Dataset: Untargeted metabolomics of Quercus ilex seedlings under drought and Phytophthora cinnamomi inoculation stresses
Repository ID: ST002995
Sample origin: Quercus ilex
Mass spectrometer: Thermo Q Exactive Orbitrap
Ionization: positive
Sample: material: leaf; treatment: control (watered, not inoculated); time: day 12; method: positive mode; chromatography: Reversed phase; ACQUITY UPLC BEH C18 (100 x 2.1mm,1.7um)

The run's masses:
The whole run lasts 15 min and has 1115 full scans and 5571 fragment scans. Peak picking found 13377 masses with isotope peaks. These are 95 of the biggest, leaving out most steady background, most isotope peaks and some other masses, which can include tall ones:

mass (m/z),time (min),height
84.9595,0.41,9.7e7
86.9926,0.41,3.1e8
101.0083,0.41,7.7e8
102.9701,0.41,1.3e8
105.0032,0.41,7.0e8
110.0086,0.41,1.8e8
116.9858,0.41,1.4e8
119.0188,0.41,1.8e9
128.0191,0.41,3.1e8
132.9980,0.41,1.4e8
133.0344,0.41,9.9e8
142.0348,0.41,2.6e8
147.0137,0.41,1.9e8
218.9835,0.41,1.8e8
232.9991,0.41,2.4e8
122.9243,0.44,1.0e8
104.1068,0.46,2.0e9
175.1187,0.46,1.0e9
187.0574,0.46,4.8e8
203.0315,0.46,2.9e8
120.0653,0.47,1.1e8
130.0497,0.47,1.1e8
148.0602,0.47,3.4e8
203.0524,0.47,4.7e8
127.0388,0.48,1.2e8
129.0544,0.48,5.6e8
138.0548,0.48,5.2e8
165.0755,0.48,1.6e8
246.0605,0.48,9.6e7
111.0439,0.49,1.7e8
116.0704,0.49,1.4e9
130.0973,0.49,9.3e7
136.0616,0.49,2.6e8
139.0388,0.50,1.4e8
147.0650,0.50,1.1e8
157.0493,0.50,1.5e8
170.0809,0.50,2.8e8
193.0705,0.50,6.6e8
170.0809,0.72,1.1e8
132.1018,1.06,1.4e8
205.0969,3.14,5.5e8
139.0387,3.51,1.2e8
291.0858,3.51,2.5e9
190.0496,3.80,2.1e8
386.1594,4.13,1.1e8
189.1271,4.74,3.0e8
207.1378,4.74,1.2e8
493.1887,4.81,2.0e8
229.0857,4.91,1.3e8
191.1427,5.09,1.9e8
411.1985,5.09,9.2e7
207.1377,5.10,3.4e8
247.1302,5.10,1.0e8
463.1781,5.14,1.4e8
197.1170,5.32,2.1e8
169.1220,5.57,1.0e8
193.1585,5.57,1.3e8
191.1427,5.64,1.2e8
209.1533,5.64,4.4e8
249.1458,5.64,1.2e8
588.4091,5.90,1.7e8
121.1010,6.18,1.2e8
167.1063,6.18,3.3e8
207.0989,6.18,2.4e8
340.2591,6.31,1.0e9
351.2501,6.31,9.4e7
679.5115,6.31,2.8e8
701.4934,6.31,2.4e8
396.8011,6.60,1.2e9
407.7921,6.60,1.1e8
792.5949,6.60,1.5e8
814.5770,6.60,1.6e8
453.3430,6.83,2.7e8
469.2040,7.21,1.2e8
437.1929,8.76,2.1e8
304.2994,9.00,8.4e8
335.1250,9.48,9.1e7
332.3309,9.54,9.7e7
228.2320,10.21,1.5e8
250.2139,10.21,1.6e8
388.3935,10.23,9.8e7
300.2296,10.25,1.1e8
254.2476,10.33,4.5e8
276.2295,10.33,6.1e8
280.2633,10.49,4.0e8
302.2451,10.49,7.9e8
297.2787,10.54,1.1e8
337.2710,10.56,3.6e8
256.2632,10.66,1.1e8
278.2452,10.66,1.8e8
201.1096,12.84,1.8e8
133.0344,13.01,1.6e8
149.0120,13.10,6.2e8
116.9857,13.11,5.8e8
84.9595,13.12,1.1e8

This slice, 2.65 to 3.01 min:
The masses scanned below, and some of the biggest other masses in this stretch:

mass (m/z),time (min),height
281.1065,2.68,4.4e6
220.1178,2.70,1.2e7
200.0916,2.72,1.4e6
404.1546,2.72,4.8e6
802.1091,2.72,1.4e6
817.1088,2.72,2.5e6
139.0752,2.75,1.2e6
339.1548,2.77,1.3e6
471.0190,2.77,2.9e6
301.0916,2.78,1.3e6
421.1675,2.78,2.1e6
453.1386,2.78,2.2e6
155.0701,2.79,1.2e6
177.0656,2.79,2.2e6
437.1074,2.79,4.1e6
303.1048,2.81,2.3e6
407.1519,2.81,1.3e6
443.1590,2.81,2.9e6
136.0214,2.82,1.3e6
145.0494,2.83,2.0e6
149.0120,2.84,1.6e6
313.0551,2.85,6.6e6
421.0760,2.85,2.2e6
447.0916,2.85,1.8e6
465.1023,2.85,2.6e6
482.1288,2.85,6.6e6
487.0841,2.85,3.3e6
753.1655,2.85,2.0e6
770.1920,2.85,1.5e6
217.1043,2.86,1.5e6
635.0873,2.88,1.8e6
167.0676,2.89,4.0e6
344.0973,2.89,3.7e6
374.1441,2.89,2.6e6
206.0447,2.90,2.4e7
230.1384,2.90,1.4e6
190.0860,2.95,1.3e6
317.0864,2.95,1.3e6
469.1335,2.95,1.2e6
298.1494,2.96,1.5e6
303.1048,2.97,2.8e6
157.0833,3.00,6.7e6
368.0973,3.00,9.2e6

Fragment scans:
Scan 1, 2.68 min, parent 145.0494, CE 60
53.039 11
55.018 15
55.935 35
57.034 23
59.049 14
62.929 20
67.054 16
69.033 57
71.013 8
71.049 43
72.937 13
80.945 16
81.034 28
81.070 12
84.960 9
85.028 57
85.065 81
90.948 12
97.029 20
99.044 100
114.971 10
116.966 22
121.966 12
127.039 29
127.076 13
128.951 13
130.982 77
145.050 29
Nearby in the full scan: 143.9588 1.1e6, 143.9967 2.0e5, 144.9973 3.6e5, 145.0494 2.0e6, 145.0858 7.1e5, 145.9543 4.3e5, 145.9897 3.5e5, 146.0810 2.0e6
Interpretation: Composition C6H9O4+; not identified further. Confidence 1.00.
Annotated peaks:
m/z 145.050 C6H9O4+ precursor
m/z 127.039 C6H7O3+
m/z 99.044 C5H7O2+
m/z 97.029 C5H5O2+
m/z 85.028 C4H5O2+
m/z 81.034 C5H5O+
m/z 71.049 C4H7O+
m/z 71.013 C3H3O2+
m/z 69.033 C4H5O+
m/z 67.054 C5H7+
m/z 59.049 C3H7O+
m/z 57.034 C3H5O+
m/z 55.018 C3H3O+
m/z 53.039 C4H5+

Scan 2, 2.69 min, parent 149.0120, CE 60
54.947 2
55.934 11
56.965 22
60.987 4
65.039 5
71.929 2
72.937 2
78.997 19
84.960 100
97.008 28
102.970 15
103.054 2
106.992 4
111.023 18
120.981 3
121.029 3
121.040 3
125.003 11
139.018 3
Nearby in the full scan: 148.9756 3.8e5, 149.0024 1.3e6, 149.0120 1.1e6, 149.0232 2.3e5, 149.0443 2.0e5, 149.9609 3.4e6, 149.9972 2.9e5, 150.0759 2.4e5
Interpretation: Reads as calcium adduct ion (CaC3H9O4+). Confidence 0.54. The spectrum may be mixed.

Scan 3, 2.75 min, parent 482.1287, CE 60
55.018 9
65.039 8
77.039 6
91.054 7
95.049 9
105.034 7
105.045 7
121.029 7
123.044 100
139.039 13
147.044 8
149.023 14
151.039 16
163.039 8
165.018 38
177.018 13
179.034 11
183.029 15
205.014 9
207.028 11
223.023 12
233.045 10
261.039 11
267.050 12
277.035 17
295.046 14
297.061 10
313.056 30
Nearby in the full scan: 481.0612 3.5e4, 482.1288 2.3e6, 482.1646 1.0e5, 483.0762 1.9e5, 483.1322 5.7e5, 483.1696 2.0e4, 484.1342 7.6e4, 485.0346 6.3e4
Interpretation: Ion C21H24NO12+, likely [M+NH4]+ of C21H20O12; structure open. Confidence 0.99.
Annotated peaks:
m/z 313.056 C13H13O9+
m/z 297.061 C13H13O8+
m/z 295.046 C13H11O8+
m/z 277.035 C13H9O7+
m/z 267.050 C12H11O7+
m/z 261.039 C13H9O6+
m/z 233.045 C12H9O5+
m/z 223.023 C10H7O6+
m/z 207.028 C10H7O5+
m/z 183.029 C8H7O5+
m/z 179.034 C9H7O4+
m/z 177.018 C9H5O4+
m/z 165.018 C8H5O4+
m/z 163.039 C9H7O3+
m/z 151.039 C8H7O3+
m/z 149.023 C8H5O3+
m/z 147.044 C9H7O2+
m/z 139.039 C7H7O3+
m/z 123.044 C7H7O2+
m/z 121.029 C7H5O2+
m/z 105.034 C7H5O+
m/z 95.049 C6H7O+
m/z 91.054 C7H7+
m/z 77.039 C6H5+
m/z 65.039 C5H5+
m/z 55.018 C3H3O+

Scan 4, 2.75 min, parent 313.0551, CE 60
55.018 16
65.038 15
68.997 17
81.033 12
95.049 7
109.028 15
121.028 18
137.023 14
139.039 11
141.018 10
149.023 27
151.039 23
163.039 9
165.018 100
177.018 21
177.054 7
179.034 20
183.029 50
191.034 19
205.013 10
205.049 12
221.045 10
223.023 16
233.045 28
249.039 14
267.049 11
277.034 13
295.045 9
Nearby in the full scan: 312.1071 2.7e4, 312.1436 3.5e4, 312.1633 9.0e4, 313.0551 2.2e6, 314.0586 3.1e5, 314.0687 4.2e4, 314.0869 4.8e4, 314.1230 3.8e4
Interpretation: Appears at about the same time as scan 3, which has this ion among its fragments, so it may be a piece broken off in the ion source. Going by this scan only: Composition C13H13O9+; not identified further. Confidence 0.99.
Annotated peaks:
m/z 295.045 C13H11O8+
m/z 277.034 C13H9O7+
m/z 267.049 C12H11O7+
m/z 249.039 C12H9O6+
m/z 233.045 C12H9O5+
m/z 223.023 C10H7O6+
m/z 221.045 C11H9O5+
m/z 205.049 C11H9O4+
m/z 191.034 C10H7O4+
m/z 183.029 C8H7O5+
m/z 179.034 C9H7O4+
m/z 177.054 C10H9O3+
m/z 177.018 C9H5O4+
m/z 165.018 C8H5O4+
m/z 163.039 C9H7O3+
m/z 151.039 C8H7O3+
m/z 149.023 C8H5O3+
m/z 141.018 C6H5O4+
m/z 139.039 C7H7O3+
m/z 137.023 C7H5O3+
m/z 121.028 C7H5O2+
m/z 109.028 C6H5O2+
m/z 95.049 C6H7O+
m/z 81.033 C5H5O+
m/z 68.997 C3HO2+
m/z 65.038 C5H5+
m/z 55.018 C3H3O+

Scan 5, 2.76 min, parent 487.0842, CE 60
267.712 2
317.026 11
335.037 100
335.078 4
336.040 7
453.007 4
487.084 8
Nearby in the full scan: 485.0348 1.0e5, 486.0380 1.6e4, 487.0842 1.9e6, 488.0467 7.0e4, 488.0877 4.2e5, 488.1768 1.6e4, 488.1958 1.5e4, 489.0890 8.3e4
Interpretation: Elutes with scan 3, and the two masses fit one molecule, C21H20O12, as [M+NH4]+ there and [M+Na]+ here. That would make the ion C21H20NaO12+.
Annotated peaks:
m/z 487.084 C21H20NaO12+ precursor
m/z 335.037 C13H12NaO9+
m/z 317.026 C13H10NaO8+

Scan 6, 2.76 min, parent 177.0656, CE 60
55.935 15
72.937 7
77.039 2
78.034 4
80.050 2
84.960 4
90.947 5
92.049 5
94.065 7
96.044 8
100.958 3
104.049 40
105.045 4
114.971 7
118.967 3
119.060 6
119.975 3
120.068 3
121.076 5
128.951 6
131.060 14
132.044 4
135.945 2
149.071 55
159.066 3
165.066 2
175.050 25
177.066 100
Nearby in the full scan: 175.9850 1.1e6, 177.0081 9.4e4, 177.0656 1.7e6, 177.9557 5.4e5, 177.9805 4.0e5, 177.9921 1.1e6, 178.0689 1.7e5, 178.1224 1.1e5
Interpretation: Composition C9H9N2O2+; not identified further. Confidence 0.99.
Annotated peaks:
m/z 177.066 C9H9N2O2+ precursor
m/z 149.071 C8H9N2O+
m/z 132.044 C8H6NO+
m/z 131.060 C8H7N2+
m/z 121.076 C7H9N2+
m/z 119.060 C7H7N2+
m/z 105.045 C6H5N2+
m/z 104.049 C7H6N+
m/z 96.044 C5H6NO+
m/z 94.065 C6H8N+
m/z 92.049 C6H6N+
m/z 80.050 C5H6N+
m/z 78.034 C5H4N+
m/z 77.039 C6H5+
Chance of each structure for C9H8N2O2 [M+H]+:
0.17 3-hydroxy-5-(1H-pyrrol-2-yl)-1H-pyrrole-2-carbaldehyde, O=Cc1[nH]c(-c2ccc[nH]2)cc1O
0.83 other

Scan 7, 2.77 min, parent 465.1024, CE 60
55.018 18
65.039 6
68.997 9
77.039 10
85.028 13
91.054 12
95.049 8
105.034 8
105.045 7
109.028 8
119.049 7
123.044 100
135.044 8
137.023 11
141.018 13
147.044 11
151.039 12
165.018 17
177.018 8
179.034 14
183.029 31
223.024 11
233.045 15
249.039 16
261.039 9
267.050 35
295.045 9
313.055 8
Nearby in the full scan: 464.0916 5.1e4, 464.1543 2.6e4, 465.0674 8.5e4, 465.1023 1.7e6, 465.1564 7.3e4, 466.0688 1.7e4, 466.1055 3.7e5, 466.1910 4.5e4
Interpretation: Elutes with scan 3, and together they fit one molecule, C21H20O12, as [M+NH4]+ there and [M+H]+ here. So this ion is probably C21H21O12+.
Annotated peaks:
m/z 313.055 C13H13O9+
m/z 295.045 C13H11O8+
m/z 267.050 C12H11O7+
m/z 261.039 C13H9O6+
m/z 249.039 C12H9O6+
m/z 223.024 C10H7O6+
m/z 183.029 C8H7O5+
m/z 179.034 C9H7O4+
m/z 177.018 C9H5O4+
m/z 165.018 C8H5O4+
m/z 151.039 C8H7O3+
m/z 147.044 C9H7O2+
m/z 141.018 C6H5O4+
m/z 137.023 C7H5O3+
m/z 135.044 C8H7O2+
m/z 123.044 C7H7O2+
m/z 119.049 C8H7O+
m/z 109.028 C6H5O2+
m/z 105.034 C7H5O+
m/z 95.049 C6H7O+
m/z 91.054 C7H7+
m/z 85.028 C4H5O2+
m/z 77.039 C6H5+
m/z 68.997 C3HO2+
m/z 65.039 C5H5+
m/z 55.018 C3H3O+

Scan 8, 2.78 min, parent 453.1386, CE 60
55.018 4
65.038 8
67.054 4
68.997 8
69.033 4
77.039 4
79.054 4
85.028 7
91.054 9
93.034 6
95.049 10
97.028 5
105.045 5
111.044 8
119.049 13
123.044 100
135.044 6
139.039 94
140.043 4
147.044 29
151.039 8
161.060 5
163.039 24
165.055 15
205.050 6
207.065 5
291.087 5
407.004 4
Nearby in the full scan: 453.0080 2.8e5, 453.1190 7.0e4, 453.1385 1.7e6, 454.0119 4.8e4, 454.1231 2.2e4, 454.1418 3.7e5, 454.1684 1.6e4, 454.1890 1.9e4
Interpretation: [M+H]+ of C21H24O11; a weak lead is Catechin 7-O-glucopyranoside, OCC1OC(Oc2cc(O)c3c(c2)OC(c2ccc(O)c(O)c2)C(O)C3)C(O)C(O)C1O or something close to it. Confidence 0.52. Likely class: Flavonoids.
Annotated peaks:
m/z 291.087 C15H15O6+
m/z 207.065 C11H11O4+
m/z 205.050 C11H9O4+
m/z 165.055 C9H9O3+
m/z 163.039 C9H7O3+
m/z 161.060 C10H9O2+
m/z 151.039 C8H7O3+
m/z 147.044 C9H7O2+
m/z 139.039 C7H7O3+
m/z 135.044 C8H7O2+
m/z 123.044 C7H7O2+
m/z 119.049 C8H7O+
m/z 111.044 C6H7O2+
m/z 97.028 C5H5O2+
m/z 95.049 C6H7O+
m/z 93.034 C6H5O+
m/z 91.054 C7H7+
m/z 85.028 C4H5O2+
m/z 77.039 C6H5+
m/z 69.033 C4H5O+
m/z 68.997 C3HO2+
m/z 67.054 C5H7+
m/z 65.038 C5H5+
Chance of each structure for C21H24O11 [M+H]+:
0.09 Catechin 7-O-glucopyranoside, OCC1OC(Oc2cc(O)c3c(c2)OC(c2ccc(O)c(O)c2)C(O)C3)C(O)C(O)C1O
0.05 Catechin-5-O-glucoside, OCC1OC(Oc2cc(O)cc3c2CC(O)C(c2ccc(O)c(O)c2)O3)C(O)C(O)C1O
0.86 other

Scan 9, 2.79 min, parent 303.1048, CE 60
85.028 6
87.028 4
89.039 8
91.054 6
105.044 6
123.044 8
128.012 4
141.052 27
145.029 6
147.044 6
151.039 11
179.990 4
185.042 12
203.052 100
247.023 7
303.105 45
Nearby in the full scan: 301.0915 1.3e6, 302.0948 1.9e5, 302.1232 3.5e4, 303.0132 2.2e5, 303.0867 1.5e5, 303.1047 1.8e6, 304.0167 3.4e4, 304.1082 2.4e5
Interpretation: Ion C11H20NaO8+, likely [M+Na]+ of C11H20O8; structure open. Confidence 0.94.
Annotated peaks:
m/z 303.105 C11H20NaO8+ precursor
m/z 203.052 C6H12NaO6+
m/z 185.042 C6H10NaO5+
m/z 151.039 C8H7O3+
m/z 147.044 C9H7O2+
m/z 145.029 C9H5O2+
m/z 141.052 C5H10NaO3+
m/z 123.044 C7H7O2+
m/z 91.054 C7H7+
m/z 89.039 C7H5+
m/z 85.028 C4H5O2+

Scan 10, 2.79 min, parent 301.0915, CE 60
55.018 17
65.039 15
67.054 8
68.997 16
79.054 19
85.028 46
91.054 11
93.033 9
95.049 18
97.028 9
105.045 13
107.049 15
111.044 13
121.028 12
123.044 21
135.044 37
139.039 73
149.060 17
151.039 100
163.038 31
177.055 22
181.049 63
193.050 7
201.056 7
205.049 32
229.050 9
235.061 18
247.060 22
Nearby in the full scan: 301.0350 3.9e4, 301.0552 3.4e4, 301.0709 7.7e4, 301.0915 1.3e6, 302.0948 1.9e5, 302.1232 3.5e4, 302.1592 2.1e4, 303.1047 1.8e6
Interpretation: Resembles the [M+H]+ spectrum of 2-(hydroxymethyl)-6-(3-hydroxy-5-methylphenoxy)oxane-3,4,5-triol (Cc1cc(O)cc(OC2OC(CO)C(O)C(O)C2O)c1, m/z 287.1125); the precursor differs by +O -H2. Likely C13H16O8, observed as [M+H]+. The scaffold is a hypothesis.
Annotated peaks:
m/z 247.060 C13H11O5+
m/z 229.050 C13H9O4+
m/z 205.049 C11H9O4+
m/z 181.049 C9H9O4+
m/z 177.055 C10H9O3+
m/z 163.038 C9H7O3+
m/z 151.039 C8H7O3+
m/z 149.060 C9H9O2+
m/z 139.039 C7H7O3+
m/z 135.044 C8H7O2+
m/z 123.044 C7H7O2+
m/z 121.028 C7H5O2+
m/z 107.049 C7H7O+
m/z 97.028 C5H5O2+
m/z 95.049 C6H7O+
m/z 93.033 C6H5O+
m/z 91.054 C7H7+
m/z 85.028 C4H5O2+
m/z 79.054 C6H7+

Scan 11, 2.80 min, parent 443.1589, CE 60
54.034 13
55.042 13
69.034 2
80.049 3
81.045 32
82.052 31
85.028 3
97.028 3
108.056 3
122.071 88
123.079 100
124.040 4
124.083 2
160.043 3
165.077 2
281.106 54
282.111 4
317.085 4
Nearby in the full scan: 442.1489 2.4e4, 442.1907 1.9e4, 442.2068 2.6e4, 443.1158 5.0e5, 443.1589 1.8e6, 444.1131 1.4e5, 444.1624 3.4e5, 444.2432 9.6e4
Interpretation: Ion formula probably C18H27N4O7S+. Confidence 0.67.
Annotated peaks:
m/z 281.106 C12H17N4O2S+
m/z 123.079 C6H9N3+•
m/z 122.071 C6H8N3+
m/z 81.045 C4H5N2+
m/z 54.034 C3H4N+
Chance of each structure for C18H26N4O7S [M+H]+:
0.17 Cc1ncc(Cn2c(C)c(CCOC3OC(CO)C(O)C(O)C3O)sc2=O)c(N)n1 (in silico)
0.83 other

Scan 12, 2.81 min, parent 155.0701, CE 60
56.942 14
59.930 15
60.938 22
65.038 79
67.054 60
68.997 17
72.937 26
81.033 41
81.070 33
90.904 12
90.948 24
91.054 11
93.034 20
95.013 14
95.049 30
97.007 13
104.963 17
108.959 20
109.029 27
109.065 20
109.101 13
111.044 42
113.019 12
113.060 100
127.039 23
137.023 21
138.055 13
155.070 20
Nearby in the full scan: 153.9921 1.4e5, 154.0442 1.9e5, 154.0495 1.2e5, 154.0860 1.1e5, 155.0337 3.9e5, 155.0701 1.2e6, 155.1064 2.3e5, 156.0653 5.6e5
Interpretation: Ion C8H11O3+, likely [M+H]+ of C8H10O3; structure open. Confidence 0.76.
Annotated peaks:
m/z 155.070 C8H11O3+ precursor
m/z 127.039 C6H7O3+
m/z 113.060 C6H9O2+
m/z 111.044 C6H7O2+
m/z 109.065 C7H9O+
m/z 109.029 C6H5O2+
m/z 95.049 C6H7O+
m/z 95.013 C5H3O2+
m/z 93.034 C6H5O+
m/z 91.054 C7H7+
m/z 81.070 C6H9+
m/z 81.033 C5H5O+
m/z 68.997 C3HO2+
m/z 67.054 C5H7+
m/z 65.038 C5H5+

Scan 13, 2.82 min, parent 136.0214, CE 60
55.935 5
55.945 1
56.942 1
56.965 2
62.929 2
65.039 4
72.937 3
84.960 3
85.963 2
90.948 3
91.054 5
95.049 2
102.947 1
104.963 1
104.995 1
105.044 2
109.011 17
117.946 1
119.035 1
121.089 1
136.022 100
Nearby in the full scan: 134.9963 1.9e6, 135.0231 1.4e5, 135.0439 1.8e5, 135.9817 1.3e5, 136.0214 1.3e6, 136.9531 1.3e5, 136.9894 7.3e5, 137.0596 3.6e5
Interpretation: Composition C7H6NS+; not identified further.

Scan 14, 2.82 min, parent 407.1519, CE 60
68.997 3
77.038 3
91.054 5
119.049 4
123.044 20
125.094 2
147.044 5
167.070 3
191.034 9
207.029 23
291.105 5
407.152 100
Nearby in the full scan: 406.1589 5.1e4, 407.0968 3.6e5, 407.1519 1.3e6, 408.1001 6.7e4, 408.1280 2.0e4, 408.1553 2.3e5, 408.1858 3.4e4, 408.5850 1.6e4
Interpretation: Ranked ion formulas (unconfirmed): C15H28NaO11+, score 0.62; C21H27O6S+, score 0.37. The first would be C15H28O11 as [M+Na]+. Assuming C15H28NaO11+: peaks explained: 291.105 C10H20NaO8+, 207.029 C10H7O5+, 191.034 C10H7O4+, 167.070 C9H11O3+, 147.044 C9H7O2+, 125.094 C6H14NaO+, 123.044 C7H7O2+, 119.049 C8H7O+, 91.054 C7H7+, 77.038 C6H5+, 68.997 C3HO2+.

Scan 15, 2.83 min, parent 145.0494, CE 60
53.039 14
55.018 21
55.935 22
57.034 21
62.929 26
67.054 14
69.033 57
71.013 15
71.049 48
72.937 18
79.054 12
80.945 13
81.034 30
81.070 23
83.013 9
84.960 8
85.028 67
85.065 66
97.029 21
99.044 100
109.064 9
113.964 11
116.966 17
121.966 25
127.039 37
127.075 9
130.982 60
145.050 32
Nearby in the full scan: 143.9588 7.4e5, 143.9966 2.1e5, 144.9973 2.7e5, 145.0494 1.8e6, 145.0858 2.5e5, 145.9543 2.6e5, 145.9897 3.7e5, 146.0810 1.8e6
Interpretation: Composition C6H9O4+; not identified further. Confidence 1.00.
Annotated peaks:
m/z 145.050 C6H9O4+ precursor
m/z 127.039 C6H7O3+
m/z 99.044 C5H7O2+
m/z 97.029 C5H5O2+
m/z 85.028 C4H5O2+
m/z 83.013 C4H3O2+
m/z 81.034 C5H5O+
m/z 71.049 C4H7O+
m/z 71.013 C3H3O2+
m/z 69.033 C4H5O+
m/z 67.054 C5H7+
m/z 57.034 C3H5O+
m/z 55.018 C3H3O+
m/z 53.039 C4H5+

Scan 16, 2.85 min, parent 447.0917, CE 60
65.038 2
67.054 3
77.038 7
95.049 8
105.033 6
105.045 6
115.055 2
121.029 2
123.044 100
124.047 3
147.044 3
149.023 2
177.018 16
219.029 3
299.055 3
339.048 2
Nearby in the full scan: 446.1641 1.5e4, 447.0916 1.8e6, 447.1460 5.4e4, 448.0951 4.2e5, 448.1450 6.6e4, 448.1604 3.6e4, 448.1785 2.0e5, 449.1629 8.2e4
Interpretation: Composition C21H19O11+; not identified further. Confidence 0.99.
Annotated peaks:
m/z 177.018 C9H5O4+
m/z 123.044 C7H7O2+
m/z 105.033 C7H5O+
m/z 95.049 C6H7O+
m/z 77.038 C6H5+

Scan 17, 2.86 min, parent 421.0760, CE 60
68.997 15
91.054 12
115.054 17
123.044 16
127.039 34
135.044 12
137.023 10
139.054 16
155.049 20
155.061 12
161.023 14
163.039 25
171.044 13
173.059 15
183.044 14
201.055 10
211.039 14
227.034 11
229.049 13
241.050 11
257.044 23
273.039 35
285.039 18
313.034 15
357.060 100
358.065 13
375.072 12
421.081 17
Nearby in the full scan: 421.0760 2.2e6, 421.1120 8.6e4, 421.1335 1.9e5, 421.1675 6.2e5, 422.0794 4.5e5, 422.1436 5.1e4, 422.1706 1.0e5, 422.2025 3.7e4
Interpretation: Ion C19H17O11+, likely [M+H]+ of C19H16O11; structure open. Confidence 0.78.
Annotated peaks:
m/z 375.072 C18H15O9+
m/z 357.060 C18H13O8+
m/z 313.034 C16H9O7+
m/z 285.039 C15H9O6+
m/z 273.039 C14H9O6+
m/z 257.044 C14H9O5+
m/z 241.050 C14H9O4+
m/z 229.049 C13H9O4+
m/z 227.034 C13H7O4+
m/z 211.039 C13H7O3+
m/z 201.055 C12H9O3+
m/z 183.044 C12H7O2+
m/z 173.059 C11H9O2+
m/z 171.044 C11H7O2+
m/z 163.039 C9H7O3+
m/z 161.023 C9H5O3+
m/z 155.049 C11H7O+
m/z 139.054 C11H7+
m/z 137.023 C7H5O3+
m/z 135.044 C8H7O2+
m/z 127.039 C6H7O3+
m/z 123.044 C7H7O2+
m/z 115.054 C9H7+
m/z 91.054 C7H7+
m/z 68.997 C3HO2+

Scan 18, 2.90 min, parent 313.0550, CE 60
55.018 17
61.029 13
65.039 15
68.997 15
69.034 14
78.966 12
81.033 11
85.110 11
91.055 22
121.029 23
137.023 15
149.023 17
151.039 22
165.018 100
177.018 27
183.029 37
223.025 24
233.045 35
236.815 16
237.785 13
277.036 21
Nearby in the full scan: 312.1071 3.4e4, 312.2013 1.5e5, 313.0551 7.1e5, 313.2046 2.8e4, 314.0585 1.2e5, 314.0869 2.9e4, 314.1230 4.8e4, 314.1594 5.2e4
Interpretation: Appears at about the same time as scan 3, whose fragments include this mass, so it may be a piece formed before the scan. From this scan alone: Composition C13H13O9+; not identified further. Confidence 0.99.
Annotated peaks:
m/z 233.045 C12H9O5+
m/z 183.029 C8H7O5+
m/z 177.018 C9H5O4+
m/z 165.018 C8H5O4+
m/z 151.039 C8H7O3+
m/z 149.023 C8H5O3+
m/z 137.023 C7H5O3+
m/z 121.029 C7H5O2+
m/z 91.055 C7H7+
m/z 81.033 C5H5O+
m/z 69.034 C4H5O+
m/z 68.997 C3HO2+
m/z 65.039 C5H5+
m/z 61.029 C2H5O2+
m/z 55.018 C3H3O+

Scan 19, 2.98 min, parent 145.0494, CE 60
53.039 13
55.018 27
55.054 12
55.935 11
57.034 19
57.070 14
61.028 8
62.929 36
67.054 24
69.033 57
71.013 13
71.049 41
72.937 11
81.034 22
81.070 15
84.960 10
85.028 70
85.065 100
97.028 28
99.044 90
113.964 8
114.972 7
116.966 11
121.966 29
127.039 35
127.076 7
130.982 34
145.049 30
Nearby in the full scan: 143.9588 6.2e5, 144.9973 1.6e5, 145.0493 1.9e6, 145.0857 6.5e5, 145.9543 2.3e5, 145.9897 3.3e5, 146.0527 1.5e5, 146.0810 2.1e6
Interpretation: Composition C6H9O4+; not identified further. Confidence 1.00.
Annotated peaks:
m/z 145.049 C6H9O4+ precursor
m/z 127.039 C6H7O3+
m/z 99.044 C5H7O2+
m/z 97.028 C5H5O2+
m/z 85.028 C4H5O2+
m/z 81.034 C5H5O+
m/z 71.049 C4H7O+
m/z 71.013 C3H3O2+
m/z 69.033 C4H5O+
m/z 67.054 C5H7+
m/z 61.028 C2H5O2+
m/z 57.070 C4H9+
m/z 57.034 C3H5O+
m/z 55.054 C4H7+
m/z 55.018 C3H3O+
m/z 53.039 C4H5+

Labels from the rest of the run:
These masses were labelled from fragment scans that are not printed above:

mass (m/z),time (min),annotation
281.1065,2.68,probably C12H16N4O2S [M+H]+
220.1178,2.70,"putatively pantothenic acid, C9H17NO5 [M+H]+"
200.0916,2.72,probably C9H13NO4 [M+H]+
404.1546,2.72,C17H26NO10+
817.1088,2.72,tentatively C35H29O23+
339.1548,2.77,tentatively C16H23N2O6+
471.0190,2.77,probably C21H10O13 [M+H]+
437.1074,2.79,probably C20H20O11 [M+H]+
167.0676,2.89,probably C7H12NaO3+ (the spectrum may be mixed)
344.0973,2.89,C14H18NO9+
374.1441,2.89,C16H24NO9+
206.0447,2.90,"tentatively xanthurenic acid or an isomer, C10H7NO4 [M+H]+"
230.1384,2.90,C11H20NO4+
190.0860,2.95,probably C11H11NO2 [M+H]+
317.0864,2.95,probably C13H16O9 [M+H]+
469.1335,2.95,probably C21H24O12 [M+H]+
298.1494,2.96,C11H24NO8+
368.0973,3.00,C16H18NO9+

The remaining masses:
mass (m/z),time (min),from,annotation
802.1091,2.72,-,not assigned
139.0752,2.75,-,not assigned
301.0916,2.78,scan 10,probably C13H16O8 [M+H]+
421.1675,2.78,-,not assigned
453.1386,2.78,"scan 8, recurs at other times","tentatively Catechin 7-O-glucopyranoside or an isomer, C21H24O11 [M+H]+ (perhaps background, or a peak's tail)"
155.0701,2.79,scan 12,probably C8H10O3 [M+H]+
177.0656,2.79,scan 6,C9H9N2O2+
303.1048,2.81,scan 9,probably C11H20O8 [M+Na]+
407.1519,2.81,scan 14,not assigned
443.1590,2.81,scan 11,tentatively C18H27N4O7S+
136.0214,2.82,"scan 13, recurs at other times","probably C7H6NS+ (perhaps background, or a peak's tail)"
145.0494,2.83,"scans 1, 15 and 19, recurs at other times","C6H9O4+ (perhaps background, or a peak's tail)"
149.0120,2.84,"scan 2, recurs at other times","probably a calcium adduct ion (perhaps background, or a peak's tail)"
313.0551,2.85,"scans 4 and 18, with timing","C13H13O9+, probably an in-source fragment of the molecule that gives 482.1288 (C21H20O12)"
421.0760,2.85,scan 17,probably C19H16O11 [M+H]+
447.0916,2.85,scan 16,C21H19O11+
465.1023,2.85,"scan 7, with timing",probably [M+H]+ of the molecule that gives 482.1288 (C21H20O12)
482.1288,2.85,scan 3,probably C21H20O12 [M+NH4]+
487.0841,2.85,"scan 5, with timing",probably [M+Na]+ of the molecule that gives 482.1288 (C21H20O12)
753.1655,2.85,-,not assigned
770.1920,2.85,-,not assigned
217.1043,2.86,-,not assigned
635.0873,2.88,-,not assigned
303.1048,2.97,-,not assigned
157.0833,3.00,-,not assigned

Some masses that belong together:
- At 2.85 min, 4 masses probably come from one molecule, C21H20O12: 482.1288 [M+NH4]+, 465.1023 [M+H]+, 487.0841 [M+Na]+ and 313.0551 fragment.